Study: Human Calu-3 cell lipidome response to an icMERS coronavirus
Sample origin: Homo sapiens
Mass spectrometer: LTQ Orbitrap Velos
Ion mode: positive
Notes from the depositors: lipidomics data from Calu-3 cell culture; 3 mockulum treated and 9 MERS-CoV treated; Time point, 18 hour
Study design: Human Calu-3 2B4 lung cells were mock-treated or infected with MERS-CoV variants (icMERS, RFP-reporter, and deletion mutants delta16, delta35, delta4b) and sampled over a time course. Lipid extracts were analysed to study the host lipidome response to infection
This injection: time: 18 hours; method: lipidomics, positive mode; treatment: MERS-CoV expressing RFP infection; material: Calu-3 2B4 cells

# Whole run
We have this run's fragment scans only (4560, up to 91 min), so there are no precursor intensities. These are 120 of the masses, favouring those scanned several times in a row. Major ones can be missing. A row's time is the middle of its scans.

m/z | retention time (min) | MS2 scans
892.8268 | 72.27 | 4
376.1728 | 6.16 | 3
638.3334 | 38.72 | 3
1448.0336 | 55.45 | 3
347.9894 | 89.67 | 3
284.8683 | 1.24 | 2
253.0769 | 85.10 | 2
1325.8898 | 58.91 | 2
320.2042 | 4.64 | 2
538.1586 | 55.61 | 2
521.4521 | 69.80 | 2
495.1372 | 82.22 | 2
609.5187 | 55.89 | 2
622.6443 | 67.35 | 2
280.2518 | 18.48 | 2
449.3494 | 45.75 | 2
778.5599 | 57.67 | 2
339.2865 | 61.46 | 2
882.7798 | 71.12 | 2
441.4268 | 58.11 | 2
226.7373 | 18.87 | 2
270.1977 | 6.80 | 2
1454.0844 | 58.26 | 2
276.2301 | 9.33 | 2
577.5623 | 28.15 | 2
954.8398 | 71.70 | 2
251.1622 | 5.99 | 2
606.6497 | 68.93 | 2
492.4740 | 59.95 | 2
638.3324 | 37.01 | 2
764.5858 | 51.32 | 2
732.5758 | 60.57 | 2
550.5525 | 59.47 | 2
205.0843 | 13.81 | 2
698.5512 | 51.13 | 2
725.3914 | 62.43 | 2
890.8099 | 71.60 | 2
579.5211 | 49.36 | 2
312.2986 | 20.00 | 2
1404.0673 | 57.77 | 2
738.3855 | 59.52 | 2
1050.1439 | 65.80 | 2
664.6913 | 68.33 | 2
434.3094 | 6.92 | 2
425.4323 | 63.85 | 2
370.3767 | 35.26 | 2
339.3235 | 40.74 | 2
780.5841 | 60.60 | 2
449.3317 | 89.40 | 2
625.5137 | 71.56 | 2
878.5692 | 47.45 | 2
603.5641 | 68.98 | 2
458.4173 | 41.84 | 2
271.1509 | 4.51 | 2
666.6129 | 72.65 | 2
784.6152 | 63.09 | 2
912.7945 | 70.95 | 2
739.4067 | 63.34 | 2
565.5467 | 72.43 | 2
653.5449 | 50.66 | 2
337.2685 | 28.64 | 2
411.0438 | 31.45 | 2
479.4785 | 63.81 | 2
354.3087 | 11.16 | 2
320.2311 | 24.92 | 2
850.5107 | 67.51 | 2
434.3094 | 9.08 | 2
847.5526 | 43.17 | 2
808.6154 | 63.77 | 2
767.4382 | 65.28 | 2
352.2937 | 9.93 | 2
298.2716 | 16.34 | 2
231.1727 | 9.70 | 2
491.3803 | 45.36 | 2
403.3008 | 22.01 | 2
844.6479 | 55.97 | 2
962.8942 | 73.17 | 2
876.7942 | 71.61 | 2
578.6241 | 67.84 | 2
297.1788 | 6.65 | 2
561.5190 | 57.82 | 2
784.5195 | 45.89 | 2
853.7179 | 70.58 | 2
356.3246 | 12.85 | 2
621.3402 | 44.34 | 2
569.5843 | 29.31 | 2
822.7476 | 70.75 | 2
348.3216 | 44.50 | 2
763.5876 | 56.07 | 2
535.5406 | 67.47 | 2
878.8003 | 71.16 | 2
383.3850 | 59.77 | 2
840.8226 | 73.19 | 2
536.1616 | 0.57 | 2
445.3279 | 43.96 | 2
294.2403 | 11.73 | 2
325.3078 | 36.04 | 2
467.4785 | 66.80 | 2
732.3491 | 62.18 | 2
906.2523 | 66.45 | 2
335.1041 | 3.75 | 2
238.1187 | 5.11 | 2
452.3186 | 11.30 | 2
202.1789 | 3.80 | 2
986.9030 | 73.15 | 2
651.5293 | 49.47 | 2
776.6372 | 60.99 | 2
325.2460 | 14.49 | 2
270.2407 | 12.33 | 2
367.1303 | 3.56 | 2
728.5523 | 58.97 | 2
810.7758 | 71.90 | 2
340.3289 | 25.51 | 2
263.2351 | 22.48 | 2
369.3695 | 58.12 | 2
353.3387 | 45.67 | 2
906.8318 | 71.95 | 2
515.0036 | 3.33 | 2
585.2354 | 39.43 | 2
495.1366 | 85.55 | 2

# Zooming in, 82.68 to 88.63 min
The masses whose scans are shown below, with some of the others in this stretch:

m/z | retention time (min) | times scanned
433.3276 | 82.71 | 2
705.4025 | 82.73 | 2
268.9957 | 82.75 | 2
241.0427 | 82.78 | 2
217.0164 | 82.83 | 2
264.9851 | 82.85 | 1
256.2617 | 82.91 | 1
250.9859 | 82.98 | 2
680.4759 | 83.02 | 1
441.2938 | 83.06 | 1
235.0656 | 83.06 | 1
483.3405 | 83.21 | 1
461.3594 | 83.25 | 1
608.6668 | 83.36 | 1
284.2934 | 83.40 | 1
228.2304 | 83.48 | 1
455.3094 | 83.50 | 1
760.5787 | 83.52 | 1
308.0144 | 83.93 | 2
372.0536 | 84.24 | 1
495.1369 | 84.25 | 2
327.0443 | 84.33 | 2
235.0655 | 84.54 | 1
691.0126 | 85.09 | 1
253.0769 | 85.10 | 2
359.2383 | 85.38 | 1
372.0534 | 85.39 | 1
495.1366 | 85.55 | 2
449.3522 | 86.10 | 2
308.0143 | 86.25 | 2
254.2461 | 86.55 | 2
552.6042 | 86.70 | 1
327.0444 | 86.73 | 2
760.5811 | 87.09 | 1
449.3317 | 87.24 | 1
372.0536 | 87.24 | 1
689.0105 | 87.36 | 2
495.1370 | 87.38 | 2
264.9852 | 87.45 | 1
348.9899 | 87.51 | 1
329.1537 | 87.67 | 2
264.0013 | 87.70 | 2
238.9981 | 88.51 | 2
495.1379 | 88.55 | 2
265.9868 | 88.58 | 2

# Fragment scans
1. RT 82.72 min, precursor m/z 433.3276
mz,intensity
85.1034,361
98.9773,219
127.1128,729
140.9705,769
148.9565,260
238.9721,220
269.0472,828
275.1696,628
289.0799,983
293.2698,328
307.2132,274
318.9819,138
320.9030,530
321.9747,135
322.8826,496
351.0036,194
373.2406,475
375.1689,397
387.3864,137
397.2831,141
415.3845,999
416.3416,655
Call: Best ion formula, uncertain: C27H45O4+. Much of the strong signal is not assigned to this ion.

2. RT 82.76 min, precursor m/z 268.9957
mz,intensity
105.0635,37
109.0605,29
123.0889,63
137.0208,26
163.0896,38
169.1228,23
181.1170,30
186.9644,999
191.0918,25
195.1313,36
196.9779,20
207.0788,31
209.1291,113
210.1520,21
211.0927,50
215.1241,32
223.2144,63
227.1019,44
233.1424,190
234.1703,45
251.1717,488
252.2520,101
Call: Likely salt cluster ion: C6H9O6Na4+. A better scan would help confirm this.

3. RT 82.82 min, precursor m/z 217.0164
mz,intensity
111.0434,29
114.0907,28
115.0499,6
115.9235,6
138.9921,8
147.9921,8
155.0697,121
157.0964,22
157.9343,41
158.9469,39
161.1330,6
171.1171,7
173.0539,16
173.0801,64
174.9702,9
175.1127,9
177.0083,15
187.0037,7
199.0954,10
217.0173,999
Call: Low-mass fragments fit 111.0434 C6H7O2+. Formula: undetermined. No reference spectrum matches.

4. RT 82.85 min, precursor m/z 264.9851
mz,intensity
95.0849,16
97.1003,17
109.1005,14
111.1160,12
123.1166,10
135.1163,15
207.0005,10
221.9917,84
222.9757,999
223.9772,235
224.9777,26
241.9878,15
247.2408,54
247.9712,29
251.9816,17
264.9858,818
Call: Precursor loses C2H2O to 222.9757. Ranked ion formulas (unconfirmed): C4H11O9P2+ 0.13. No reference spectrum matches.

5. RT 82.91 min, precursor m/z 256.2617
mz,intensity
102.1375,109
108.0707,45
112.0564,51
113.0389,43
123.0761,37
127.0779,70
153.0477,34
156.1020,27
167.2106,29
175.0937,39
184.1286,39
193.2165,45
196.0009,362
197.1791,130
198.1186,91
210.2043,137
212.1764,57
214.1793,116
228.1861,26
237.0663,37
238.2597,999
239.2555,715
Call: Best ion formula, uncertain: C16H34NO+. A better scan would help confirm this. Much of the strong signal is not assigned to this ion.

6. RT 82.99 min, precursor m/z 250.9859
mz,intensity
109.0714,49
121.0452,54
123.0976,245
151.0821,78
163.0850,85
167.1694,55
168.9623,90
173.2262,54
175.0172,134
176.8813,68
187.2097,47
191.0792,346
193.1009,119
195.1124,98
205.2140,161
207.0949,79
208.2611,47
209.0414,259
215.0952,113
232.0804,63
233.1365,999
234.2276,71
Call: Reads as inorganic or metal-containing ion. A better scan would help confirm this.

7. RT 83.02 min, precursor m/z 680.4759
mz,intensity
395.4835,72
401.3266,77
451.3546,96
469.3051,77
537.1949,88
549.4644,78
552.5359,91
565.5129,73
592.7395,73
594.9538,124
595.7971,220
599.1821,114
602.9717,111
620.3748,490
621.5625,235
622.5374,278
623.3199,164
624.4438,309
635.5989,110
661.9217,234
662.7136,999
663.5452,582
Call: Best ion formula, uncertain: C42H67NO4P+. Another ion of the same compound would help confirm this.

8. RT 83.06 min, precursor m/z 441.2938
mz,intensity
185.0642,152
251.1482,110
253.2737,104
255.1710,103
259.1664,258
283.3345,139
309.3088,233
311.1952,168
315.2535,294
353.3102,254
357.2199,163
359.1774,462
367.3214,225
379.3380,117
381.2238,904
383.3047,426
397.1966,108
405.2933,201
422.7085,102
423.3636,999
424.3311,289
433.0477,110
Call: Best ion formula, uncertain: C26H42NaO4+. A better scan would help confirm this.

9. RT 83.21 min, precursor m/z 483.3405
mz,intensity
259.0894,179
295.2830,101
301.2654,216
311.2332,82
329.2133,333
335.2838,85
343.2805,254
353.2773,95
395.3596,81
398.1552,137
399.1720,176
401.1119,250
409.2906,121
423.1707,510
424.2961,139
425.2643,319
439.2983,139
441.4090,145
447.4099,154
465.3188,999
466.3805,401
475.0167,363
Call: Best ion formula, uncertain: C29H48NaO4+. A better scan would help confirm this.

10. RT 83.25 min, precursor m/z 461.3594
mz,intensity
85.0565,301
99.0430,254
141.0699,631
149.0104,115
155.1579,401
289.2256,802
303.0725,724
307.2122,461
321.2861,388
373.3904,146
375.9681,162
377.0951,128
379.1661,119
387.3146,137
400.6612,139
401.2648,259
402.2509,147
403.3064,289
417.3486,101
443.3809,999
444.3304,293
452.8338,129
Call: Best ion formula, uncertain: C29H49O4+. A better scan would help confirm this. Much of the strong signal is not assigned to this ion.

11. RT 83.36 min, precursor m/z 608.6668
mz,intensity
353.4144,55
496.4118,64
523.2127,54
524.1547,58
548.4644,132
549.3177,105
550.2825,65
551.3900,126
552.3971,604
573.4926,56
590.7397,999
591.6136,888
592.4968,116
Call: Reads as inorganic or metal-containing ion.

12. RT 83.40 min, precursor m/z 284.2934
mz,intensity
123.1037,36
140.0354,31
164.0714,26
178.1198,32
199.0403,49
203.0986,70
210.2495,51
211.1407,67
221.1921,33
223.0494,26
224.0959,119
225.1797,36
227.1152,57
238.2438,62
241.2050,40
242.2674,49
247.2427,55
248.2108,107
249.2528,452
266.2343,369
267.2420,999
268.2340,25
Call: Best ion formula, uncertain: C18H38NO+. A better scan would help confirm this. Much of the strong signal is not assigned to this ion.

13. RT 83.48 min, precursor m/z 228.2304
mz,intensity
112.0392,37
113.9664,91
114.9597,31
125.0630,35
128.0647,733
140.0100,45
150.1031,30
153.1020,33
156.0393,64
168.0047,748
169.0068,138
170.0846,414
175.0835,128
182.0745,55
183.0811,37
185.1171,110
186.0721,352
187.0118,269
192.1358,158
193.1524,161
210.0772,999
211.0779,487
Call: Best ion formula, uncertain: C14H30NO+. Much of the strong signal is not assigned to this ion.

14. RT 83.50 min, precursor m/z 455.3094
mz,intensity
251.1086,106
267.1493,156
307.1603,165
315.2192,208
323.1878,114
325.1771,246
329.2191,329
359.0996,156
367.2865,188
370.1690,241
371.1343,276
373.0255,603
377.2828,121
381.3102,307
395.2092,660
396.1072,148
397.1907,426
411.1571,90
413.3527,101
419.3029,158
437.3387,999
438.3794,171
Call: Best ion formula, uncertain: C27H44NaO4+. Another ion of the same compound would help confirm this.

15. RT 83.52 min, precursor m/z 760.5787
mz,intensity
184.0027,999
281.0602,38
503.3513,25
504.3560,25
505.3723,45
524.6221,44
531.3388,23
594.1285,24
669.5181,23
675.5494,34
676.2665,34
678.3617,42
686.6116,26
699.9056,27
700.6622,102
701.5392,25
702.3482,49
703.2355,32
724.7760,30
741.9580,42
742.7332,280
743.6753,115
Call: Best ion formula, uncertain: C42H83NO8P+.

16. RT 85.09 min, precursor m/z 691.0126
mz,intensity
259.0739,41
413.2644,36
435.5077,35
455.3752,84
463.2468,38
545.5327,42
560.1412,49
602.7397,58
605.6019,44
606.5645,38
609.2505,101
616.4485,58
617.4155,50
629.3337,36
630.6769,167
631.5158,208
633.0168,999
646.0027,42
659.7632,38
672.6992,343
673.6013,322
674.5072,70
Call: Reads as inorganic or metal-containing ion. A better scan would help confirm this.

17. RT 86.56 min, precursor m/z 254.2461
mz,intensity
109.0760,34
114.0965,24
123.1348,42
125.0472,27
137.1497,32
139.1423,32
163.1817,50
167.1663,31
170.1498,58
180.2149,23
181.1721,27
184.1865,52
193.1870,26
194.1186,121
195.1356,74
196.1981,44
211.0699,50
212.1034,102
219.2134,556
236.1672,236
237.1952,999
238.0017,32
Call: Composition C16H32NO+; not identified further. A better scan would help confirm this. Much of the strong signal is not assigned to this ion.

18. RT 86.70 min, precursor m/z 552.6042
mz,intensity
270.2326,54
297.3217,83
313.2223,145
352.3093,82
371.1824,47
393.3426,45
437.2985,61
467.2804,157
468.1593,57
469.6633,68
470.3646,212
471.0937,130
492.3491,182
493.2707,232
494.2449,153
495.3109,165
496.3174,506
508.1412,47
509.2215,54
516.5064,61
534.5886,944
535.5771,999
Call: Best ion formula, uncertain: C37H78NO+.

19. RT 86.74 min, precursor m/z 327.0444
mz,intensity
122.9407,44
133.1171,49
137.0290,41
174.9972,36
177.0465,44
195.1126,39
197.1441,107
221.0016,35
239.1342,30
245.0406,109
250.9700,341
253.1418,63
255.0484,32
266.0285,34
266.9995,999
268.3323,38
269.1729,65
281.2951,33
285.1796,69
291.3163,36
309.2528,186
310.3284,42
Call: Best ion formula, uncertain: C13H15N2O4S2+.

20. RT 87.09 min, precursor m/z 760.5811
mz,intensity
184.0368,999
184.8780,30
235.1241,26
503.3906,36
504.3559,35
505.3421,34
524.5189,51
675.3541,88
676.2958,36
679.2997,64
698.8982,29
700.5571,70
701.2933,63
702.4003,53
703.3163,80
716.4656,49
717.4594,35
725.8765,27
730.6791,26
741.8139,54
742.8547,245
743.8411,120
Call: Best ion formula, uncertain: C42H83NO8P+.
Peaks: 184.0368: C4H11NO5P+

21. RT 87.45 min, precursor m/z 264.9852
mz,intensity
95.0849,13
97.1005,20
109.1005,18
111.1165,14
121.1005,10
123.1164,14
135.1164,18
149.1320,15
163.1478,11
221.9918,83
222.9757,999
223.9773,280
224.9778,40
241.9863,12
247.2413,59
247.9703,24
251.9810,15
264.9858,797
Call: Precursor loses C2H2O to 222.9757. Ranked ion formulas (unconfirmed): C4H11O9P2+ 0.09. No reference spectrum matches.

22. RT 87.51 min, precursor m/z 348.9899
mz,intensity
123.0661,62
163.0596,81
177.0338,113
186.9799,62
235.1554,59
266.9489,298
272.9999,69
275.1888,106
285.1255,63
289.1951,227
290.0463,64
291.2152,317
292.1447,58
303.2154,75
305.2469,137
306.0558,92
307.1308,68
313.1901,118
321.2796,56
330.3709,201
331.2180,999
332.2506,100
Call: Low-mass fragments fit 123.0661 C5H7N4+. Formula: undetermined. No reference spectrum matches.

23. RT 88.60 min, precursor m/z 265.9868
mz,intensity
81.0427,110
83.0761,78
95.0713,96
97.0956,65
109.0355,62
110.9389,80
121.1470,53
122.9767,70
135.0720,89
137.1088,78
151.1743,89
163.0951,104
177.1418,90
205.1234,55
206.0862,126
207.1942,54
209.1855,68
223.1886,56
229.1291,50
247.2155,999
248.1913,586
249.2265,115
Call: Reads as inorganic or metal-containing ion. A better scan would help confirm this.

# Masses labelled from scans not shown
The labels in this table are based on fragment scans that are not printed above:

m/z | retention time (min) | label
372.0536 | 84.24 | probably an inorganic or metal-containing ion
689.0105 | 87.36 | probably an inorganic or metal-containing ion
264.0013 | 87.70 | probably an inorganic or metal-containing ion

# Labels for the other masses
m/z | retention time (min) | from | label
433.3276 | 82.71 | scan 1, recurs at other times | tentatively C27H45O4+ (the spectrum may be mixed) (perhaps background, or a peak's tail)
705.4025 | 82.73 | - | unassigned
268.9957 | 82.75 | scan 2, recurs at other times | probably a salt cluster ion (perhaps background, or a peak's tail)
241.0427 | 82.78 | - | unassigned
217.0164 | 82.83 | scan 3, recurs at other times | unassigned (perhaps background, or a peak's tail)
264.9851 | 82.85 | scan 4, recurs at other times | unassigned (perhaps background, or a peak's tail)
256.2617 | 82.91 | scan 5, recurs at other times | tentatively C16H34NO+ (the spectrum may be mixed) (perhaps background, or a peak's tail)
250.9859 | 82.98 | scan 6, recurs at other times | probably an inorganic or metal-containing ion (perhaps background, or a peak's tail)
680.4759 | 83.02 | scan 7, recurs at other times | tentatively C42H67NO4P+ (perhaps background, or a peak's tail)
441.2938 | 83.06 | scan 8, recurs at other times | tentatively C26H42NaO4+ (perhaps background, or a peak's tail)
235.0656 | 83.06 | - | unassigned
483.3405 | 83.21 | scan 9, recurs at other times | tentatively C29H48NaO4+ (perhaps background, or a peak's tail)
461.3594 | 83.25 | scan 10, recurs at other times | tentatively C29H49O4+ (the spectrum may be mixed) (perhaps background, or a peak's tail)
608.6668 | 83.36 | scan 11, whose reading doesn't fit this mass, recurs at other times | unassigned (perhaps background, or a peak's tail)
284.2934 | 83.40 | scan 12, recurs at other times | tentatively C18H38NO+ (the spectrum may be mixed) (perhaps background, or a peak's tail)
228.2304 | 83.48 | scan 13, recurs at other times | tentatively C14H30NO+ (the spectrum may be mixed) (perhaps background, or a peak's tail)
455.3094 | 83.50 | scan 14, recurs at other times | tentatively C27H44NaO4+ (perhaps background, or a peak's tail)
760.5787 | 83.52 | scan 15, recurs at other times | tentatively C42H83NO8P+ (perhaps background, or a peak's tail)
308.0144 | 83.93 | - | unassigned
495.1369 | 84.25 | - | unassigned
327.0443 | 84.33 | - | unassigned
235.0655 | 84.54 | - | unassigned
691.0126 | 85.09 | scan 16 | probably an inorganic or metal-containing ion
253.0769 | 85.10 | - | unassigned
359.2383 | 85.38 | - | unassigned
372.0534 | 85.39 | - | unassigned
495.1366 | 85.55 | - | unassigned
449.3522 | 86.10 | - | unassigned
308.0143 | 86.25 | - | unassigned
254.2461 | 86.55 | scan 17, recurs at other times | probably C16H32NO+ (the spectrum may be mixed) (perhaps background, or a peak's tail)
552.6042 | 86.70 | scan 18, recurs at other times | tentatively C37H78NO+ (perhaps background, or a peak's tail)
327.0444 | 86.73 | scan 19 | tentatively C13H15N2O4S2+
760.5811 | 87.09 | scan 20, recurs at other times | tentatively C42H83NO8P+ (perhaps background, or a peak's tail)
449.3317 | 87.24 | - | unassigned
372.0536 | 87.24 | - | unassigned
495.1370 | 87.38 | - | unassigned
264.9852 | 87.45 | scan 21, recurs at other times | unassigned (perhaps background, or a peak's tail)
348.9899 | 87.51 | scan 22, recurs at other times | unassigned (perhaps background, or a peak's tail)
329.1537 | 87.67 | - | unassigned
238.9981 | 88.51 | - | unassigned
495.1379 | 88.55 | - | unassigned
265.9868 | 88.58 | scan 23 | probably an inorganic or metal-containing ion